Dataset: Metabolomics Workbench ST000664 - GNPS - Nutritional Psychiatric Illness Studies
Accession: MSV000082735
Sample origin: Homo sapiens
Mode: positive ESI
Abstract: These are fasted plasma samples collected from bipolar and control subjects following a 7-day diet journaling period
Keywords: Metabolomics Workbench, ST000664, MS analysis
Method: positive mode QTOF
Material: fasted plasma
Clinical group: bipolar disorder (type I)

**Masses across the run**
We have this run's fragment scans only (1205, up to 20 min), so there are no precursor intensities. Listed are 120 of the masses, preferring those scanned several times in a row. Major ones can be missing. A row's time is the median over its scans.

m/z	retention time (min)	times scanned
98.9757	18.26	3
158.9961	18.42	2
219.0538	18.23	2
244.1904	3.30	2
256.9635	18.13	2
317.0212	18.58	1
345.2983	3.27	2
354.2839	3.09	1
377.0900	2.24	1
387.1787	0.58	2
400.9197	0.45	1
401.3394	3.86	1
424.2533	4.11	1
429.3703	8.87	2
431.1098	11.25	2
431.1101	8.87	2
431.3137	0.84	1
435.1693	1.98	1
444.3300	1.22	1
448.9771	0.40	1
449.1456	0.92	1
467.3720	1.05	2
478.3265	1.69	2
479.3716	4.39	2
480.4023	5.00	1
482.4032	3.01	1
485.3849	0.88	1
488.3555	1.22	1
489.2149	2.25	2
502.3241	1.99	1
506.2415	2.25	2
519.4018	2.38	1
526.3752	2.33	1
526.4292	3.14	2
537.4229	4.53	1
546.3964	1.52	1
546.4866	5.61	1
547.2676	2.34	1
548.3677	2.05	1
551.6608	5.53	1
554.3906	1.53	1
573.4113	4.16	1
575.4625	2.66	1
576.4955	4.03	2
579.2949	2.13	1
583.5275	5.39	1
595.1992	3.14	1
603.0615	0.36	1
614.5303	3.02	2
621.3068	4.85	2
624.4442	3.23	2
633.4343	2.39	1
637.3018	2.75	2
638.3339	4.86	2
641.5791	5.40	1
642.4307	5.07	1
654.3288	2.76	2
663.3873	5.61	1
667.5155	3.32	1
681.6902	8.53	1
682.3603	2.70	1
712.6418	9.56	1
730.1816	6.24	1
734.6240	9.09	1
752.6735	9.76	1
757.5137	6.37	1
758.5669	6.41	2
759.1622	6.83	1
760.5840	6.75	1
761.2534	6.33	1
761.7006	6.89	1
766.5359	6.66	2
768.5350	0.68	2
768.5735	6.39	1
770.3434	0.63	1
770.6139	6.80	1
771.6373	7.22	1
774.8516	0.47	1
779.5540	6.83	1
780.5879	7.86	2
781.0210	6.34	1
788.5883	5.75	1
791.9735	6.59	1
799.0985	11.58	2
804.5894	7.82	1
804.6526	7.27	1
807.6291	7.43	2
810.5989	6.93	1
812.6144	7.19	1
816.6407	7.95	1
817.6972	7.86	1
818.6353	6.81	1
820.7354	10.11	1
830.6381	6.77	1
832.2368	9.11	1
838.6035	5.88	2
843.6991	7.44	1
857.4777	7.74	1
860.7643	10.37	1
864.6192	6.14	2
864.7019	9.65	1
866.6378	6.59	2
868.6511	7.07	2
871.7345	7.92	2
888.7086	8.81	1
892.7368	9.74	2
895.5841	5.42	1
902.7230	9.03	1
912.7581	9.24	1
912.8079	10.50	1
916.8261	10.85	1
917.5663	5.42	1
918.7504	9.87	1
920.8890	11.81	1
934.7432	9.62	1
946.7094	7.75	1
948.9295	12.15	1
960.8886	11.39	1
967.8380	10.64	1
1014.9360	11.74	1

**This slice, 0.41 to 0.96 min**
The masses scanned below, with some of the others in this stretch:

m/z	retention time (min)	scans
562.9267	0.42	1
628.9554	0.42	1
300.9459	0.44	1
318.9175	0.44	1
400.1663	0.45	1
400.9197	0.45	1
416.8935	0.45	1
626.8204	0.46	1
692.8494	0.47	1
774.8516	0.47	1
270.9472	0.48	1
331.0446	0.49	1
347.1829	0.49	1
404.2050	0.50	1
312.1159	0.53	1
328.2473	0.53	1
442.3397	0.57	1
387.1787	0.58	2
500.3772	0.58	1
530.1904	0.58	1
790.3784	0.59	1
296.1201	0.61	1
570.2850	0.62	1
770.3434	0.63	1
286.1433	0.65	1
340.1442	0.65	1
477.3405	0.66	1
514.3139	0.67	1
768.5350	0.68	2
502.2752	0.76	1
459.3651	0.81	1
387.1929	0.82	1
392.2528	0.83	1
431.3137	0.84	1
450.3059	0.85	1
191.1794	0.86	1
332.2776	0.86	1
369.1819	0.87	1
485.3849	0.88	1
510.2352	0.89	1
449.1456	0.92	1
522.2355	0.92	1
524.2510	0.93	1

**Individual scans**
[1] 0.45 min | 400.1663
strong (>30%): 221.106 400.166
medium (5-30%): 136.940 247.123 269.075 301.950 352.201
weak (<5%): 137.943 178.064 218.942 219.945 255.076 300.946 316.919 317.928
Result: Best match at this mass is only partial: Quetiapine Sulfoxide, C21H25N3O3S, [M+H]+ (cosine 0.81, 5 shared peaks). Ranked ion formulas (unconfirmed): C21H26N3O3S+, score 0.12.

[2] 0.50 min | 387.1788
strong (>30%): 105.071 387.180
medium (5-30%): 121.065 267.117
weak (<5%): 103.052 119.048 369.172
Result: Ion C22H27O6+, likely [M+H]+ of C22H26O6; structure open. Confidence 0.90.
Peak assignments: m/z 387.180 C22H27O6+ precursor; m/z 369.172 C22H25O5+ (H2O lost); m/z 267.117 C21H15+; m/z 121.065 C8H9O+; m/z 105.071 C8H9+
Possible structures for C22H26O6 [M+H]+ (probability): Cc1ccc(C2OC3COC(c4ccc(C)cc4)OC3C(C(O)CO)O2)cc1, p=0.51; Cc1ccc(C2OCC(C3OC(c4ccc(C)cc4)OC3C(O)CO)O2)cc1, p=0.05; Cc1ccc(C2OCC(C(O)C(O)C3COC(c4ccc(C)cc4)O3)O2)cc1, p=0.04; not listed, p=0.40

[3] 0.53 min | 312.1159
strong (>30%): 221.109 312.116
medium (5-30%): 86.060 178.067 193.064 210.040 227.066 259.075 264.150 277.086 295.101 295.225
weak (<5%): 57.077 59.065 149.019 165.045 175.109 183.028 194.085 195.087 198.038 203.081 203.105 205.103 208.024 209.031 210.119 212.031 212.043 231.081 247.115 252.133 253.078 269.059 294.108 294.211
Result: [M+H]+ of C17H17N3OS, probably 6-piperazin-1-ylbenzo[b][1,4]benzothiazepine 11-oxide, O=S1c2ccccc2N=C(N2CCNCC2)c2ccccc21. Confidence 0.71. Class: Benzothiazepines. This scan alone may not settle the call.
Peak assignments: m/z 312.116 C17H18N3OS+ precursor; m/z 294.108 C17H16N3S+ (H2O lost); m/z 264.150 C17H18N3+ (OS lost); m/z 253.078 C15H13N2S+ (C2H5NO lost); m/z 221.109 C15H13N2+ (C2H5NOS lost); m/z 198.038 C12H8NS+; m/z 86.060 C4H8NO+
Possible structures for C17H17N3OS [M+H]+ (probability): 6-piperazin-1-ylbenzo[b][1,4]benzothiazepine 11-oxide, O=S1c2ccccc2N=C(N2CCNCC2)c2ccccc21, p=0.71; not listed, p=0.29

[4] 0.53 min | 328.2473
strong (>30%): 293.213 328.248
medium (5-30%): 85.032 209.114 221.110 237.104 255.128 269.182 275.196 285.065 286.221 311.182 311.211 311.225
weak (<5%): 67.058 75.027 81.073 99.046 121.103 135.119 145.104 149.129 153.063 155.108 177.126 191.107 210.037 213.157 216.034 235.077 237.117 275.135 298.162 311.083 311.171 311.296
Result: Composition C18H34NO4+; not identified further.

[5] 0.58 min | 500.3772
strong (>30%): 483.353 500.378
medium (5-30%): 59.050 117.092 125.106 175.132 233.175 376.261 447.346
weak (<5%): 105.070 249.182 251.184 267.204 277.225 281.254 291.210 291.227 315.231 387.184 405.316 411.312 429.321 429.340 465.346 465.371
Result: [M+NH4]+ of C24H50O9; a weak lead is PPG (8), CC(O)COC(C)COC(C)COC(C)COC(C)COC(C)COC(C)COC(C)CO or something close to it. Confidence 0.62. Class: Organooxygen compounds.
Peak assignments: m/z 500.378 C24H54NO9+ precursor; m/z 483.353 C24H51O9+ (NH3 lost); m/z 429.321 C24H45O6+; m/z 411.312 C24H43O5+; m/z 233.175 C12H25O4+; m/z 175.132 C9H19O3+; m/z 117.092 C6H13O2+; m/z 105.070 C8H9+; m/z 59.050 C3H7O+
Possible structures for C24H50O9 [M+NH4]+ (probability): PPG (8), CC(O)COC(C)COC(C)COC(C)COC(C)COC(C)COC(C)COC(C)CO, p=0.27; not listed, p=0.73

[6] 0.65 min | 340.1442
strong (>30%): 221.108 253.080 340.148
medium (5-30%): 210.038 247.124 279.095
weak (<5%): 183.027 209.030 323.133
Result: [M+H]+ of C19H21N3OS; best candidate, uncertain: Quetiapine Hydroxy Impurity, OCCN1CCN(C2=Nc3ccccc3Sc3ccccc32)CC1. Confidence 0.69. Class: Benzothiazepines.
Peak assignments: m/z 340.148 C19H22N3OS+ precursor; m/z 279.095 C17H15N2S+ (C2H7NO lost); m/z 253.080 C15H13N2S+ (C4H9NO lost); m/z 247.124 C17H15N2+ (C2H7NOS lost); m/z 221.108 C15H13N2+; m/z 210.038 C13H8NS+
Possible structures for C19H21N3OS [M+H]+ (probability): Quetiapine Hydroxy Impurity, OCCN1CCN(C2=Nc3ccccc3Sc3ccccc32)CC1, p=0.69; [CH2-][S+]1C2=C(C=C=C2)C(N2CCN(CCO)CC2)=Nc2ccccc21 (in silico), p=0.03; not listed, p=0.28

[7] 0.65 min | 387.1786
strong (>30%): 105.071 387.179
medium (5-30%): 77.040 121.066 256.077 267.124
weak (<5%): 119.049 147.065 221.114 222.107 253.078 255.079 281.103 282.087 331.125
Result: [M+H]+ of C22H26O6; best candidate, uncertain: Cc1ccc(C2OC3COC(c4ccc(C)cc4)OC3C(C(O)CO)O2)cc1. Confidence 0.61.
Peak assignments: m/z 387.179 C22H27O6+ precursor; m/z 281.103 C14H17O6+; m/z 267.124 C14H19O5+; m/z 119.049 C8H7O+; m/z 105.071 C8H9+
Possible structures for C22H26O6 [M+H]+ (probability): Cc1ccc(C2OC3COC(c4ccc(C)cc4)OC3C(C(O)CO)O2)cc1, p=0.61; Cc1ccccc1C1OC2COC(c3ccccc3C)OC2C(C(O)CO)O1, p=0.03; not listed, p=0.36

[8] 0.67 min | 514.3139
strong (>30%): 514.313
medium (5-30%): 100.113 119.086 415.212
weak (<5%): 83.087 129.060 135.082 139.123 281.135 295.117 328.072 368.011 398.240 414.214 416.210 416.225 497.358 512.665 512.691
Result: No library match. No confident formula. Small ions: 139.123 C8H15N2+, 119.086 C9H11+, 100.113 C6H14N+, 83.087 C6H11+.

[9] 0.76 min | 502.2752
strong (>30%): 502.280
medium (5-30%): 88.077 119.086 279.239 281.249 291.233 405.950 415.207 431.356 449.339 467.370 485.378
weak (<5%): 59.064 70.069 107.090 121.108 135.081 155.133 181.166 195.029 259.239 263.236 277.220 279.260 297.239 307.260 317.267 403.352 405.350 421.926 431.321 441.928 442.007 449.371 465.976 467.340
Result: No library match. No confident formula. Small ions: 135.081 C9H11O+, 119.086 C9H11+.

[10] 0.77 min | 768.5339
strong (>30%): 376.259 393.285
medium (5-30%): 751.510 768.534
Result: Ion formula probably C42H70N7O6+. This ion alone may not settle the call. Confidence 0.72.
Peak assignments: m/z 768.534 C42H70N7O6+ precursor; m/z 751.510 C42H67N6O6+ (NH3 lost); m/z 376.259 C21H34N3O3+

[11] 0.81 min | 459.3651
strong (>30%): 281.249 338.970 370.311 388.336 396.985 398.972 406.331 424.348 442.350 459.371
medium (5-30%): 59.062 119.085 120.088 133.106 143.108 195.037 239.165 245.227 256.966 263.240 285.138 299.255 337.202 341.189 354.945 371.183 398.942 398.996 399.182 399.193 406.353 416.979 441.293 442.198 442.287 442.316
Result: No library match. No confident formula. Small ions: 143.108 C8H15O2+, 119.085 C9H11+.

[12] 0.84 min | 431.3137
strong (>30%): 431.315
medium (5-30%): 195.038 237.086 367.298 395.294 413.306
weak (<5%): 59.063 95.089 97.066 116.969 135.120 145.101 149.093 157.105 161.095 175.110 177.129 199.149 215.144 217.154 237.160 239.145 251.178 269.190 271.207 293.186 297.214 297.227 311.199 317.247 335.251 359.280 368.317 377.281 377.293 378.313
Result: Composition C27H43O4+; not identified further. This scan alone may not settle the call. Confidence 0.97.
Peak assignments: m/z 431.315 C27H43O4+ precursor; m/z 413.306 C27H41O3+ (H2O lost); m/z 395.294 C27H39O2+ (2 H2O lost); m/z 367.298 C26H39O+ (CH2O2 + H2O lost); m/z 317.247 C21H33O2+; m/z 271.207 C19H27O+; m/z 269.190 C19H25O+; m/z 215.144 C15H19O+; m/z 199.149 C15H19+; m/z 145.101 C11H13+; m/z 97.066 C6H9O+

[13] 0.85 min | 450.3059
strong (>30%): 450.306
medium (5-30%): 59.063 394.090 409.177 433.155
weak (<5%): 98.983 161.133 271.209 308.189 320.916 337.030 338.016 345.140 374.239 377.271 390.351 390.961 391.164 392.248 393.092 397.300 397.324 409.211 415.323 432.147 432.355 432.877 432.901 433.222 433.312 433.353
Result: Ion formula probably C23H40N5O4+. This ion alone may not settle the call.

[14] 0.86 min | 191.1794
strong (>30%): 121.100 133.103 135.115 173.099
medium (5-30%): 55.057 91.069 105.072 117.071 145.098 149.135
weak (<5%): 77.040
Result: Composition C14H23+; not identified further. This scan alone may not settle the call. Much of the strong signal is not assigned to this ion.

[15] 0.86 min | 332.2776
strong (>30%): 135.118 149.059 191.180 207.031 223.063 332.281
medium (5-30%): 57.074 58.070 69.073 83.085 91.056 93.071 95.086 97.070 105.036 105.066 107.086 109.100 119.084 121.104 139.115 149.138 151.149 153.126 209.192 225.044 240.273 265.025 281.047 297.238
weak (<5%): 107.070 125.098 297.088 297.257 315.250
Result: Reads as siloxane background ion. This scan alone may not settle the call. Confidence 0.93.

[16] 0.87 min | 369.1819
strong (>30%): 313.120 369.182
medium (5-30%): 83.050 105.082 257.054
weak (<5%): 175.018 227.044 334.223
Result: Ion formula probably C21H25N2O4+. Confidence 0.73.
Peak assignments: m/z 369.182 C21H25N2O4+ precursor; m/z 313.120 C17H17N2O4+ (C4H8 lost); m/z 83.050 C5H7O+

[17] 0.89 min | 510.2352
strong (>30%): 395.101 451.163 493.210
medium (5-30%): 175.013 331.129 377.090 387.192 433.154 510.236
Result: Ion C22H42NO8P2+, likely [M+NH4]+ of C22H38O8P2; structure open. Confidence 0.82.
Peak assignments: m/z 510.236 C22H42NO8P2+ precursor; m/z 493.210 C22H39O8P2+ (NH3 lost); m/z 451.163 C19H33O8P2+ (C3H9N lost); m/z 433.154 C19H31O7P2+; m/z 395.101 C15H25O8P2+

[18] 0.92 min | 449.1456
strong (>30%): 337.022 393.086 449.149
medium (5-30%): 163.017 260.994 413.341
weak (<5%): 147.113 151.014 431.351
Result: Ion formula probably C19H31O8P2+. This scan alone may not settle the call. Confidence 0.62.
Peak assignments: m/z 449.149 C19H31O8P2+ precursor; m/z 393.086 C15H23O8P2+ (C4H8 lost); m/z 337.022 C11H15O8P2+; m/z 260.994 C5H11O8P2+; m/z 163.017 C5H8O4P+
Possible structures for C19H30O8P2 [M+H]+ (probability): CC(C)(C)c1ccc(OP2(=O)OCC3(COP(=O)(O)OC3)CO2)c(C(C)(C)C)c1, p=0.28; not listed, p=0.72

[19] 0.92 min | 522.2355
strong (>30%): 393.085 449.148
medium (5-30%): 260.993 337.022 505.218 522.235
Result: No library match. Ranked ion formulas (unconfirmed): C23H40NO10S+, score 0.31.

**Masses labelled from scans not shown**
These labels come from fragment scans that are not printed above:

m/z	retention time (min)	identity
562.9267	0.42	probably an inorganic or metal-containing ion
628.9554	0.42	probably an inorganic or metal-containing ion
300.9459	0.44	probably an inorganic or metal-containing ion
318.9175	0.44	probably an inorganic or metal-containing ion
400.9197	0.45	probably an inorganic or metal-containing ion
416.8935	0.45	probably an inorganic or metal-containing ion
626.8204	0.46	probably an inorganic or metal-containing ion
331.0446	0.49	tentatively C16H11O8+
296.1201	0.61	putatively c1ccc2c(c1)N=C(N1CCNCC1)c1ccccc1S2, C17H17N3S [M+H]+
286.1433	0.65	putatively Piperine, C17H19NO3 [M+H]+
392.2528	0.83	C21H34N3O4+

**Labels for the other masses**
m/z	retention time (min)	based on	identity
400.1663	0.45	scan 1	no label
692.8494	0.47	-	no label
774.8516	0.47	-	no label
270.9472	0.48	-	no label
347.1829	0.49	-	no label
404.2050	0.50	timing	probably [M+NH4]+ of the molecule that gives 387.1787 (C22H26O6)
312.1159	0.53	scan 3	likely 6-piperazin-1-ylbenzo[b][1,4]benzothiazepine 11-oxide, C17H17N3OS [M+H]+
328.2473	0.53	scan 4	probably C18H34NO4+
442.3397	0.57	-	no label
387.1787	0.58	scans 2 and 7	tentatively Cc1ccc(C2OC3COC(c4ccc(C)cc4)OC3C(C(O)CO)O2)cc1, C22H26O6 [M+H]+
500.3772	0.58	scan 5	tentatively PPG (8) or an isomer, C24H50O9 [M+NH4]+, usually a lab contaminant
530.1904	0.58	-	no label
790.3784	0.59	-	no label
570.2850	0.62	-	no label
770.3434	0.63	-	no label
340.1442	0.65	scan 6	tentatively Quetiapine Hydroxy Impurity, C19H21N3OS [M+H]+
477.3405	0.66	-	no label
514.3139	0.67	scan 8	no label
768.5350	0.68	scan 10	tentatively C42H70N7O6+
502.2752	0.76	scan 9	no label
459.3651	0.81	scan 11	no label
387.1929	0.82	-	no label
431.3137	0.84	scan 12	probably C27H43O4+
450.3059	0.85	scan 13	tentatively C23H40N5O4+
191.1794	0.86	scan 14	probably C14H23+ (the spectrum may be mixed)
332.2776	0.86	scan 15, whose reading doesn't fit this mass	no label
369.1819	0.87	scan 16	tentatively C21H25N2O4+
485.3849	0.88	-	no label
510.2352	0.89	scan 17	probably C22H38O8P2 [M+NH4]+
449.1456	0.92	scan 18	tentatively C19H31O8P2+
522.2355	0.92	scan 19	no label
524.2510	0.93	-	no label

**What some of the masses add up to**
- At 0.58 min, 2 masses probably come from one molecule, tentatively Cc1ccc(C2OC3COC(c4ccc(C)cc4)OC3C(C(O)CO)O2)cc1 (C22H26O6): 387.1787 [M+H]+ and 404.2050 [M+NH4]+.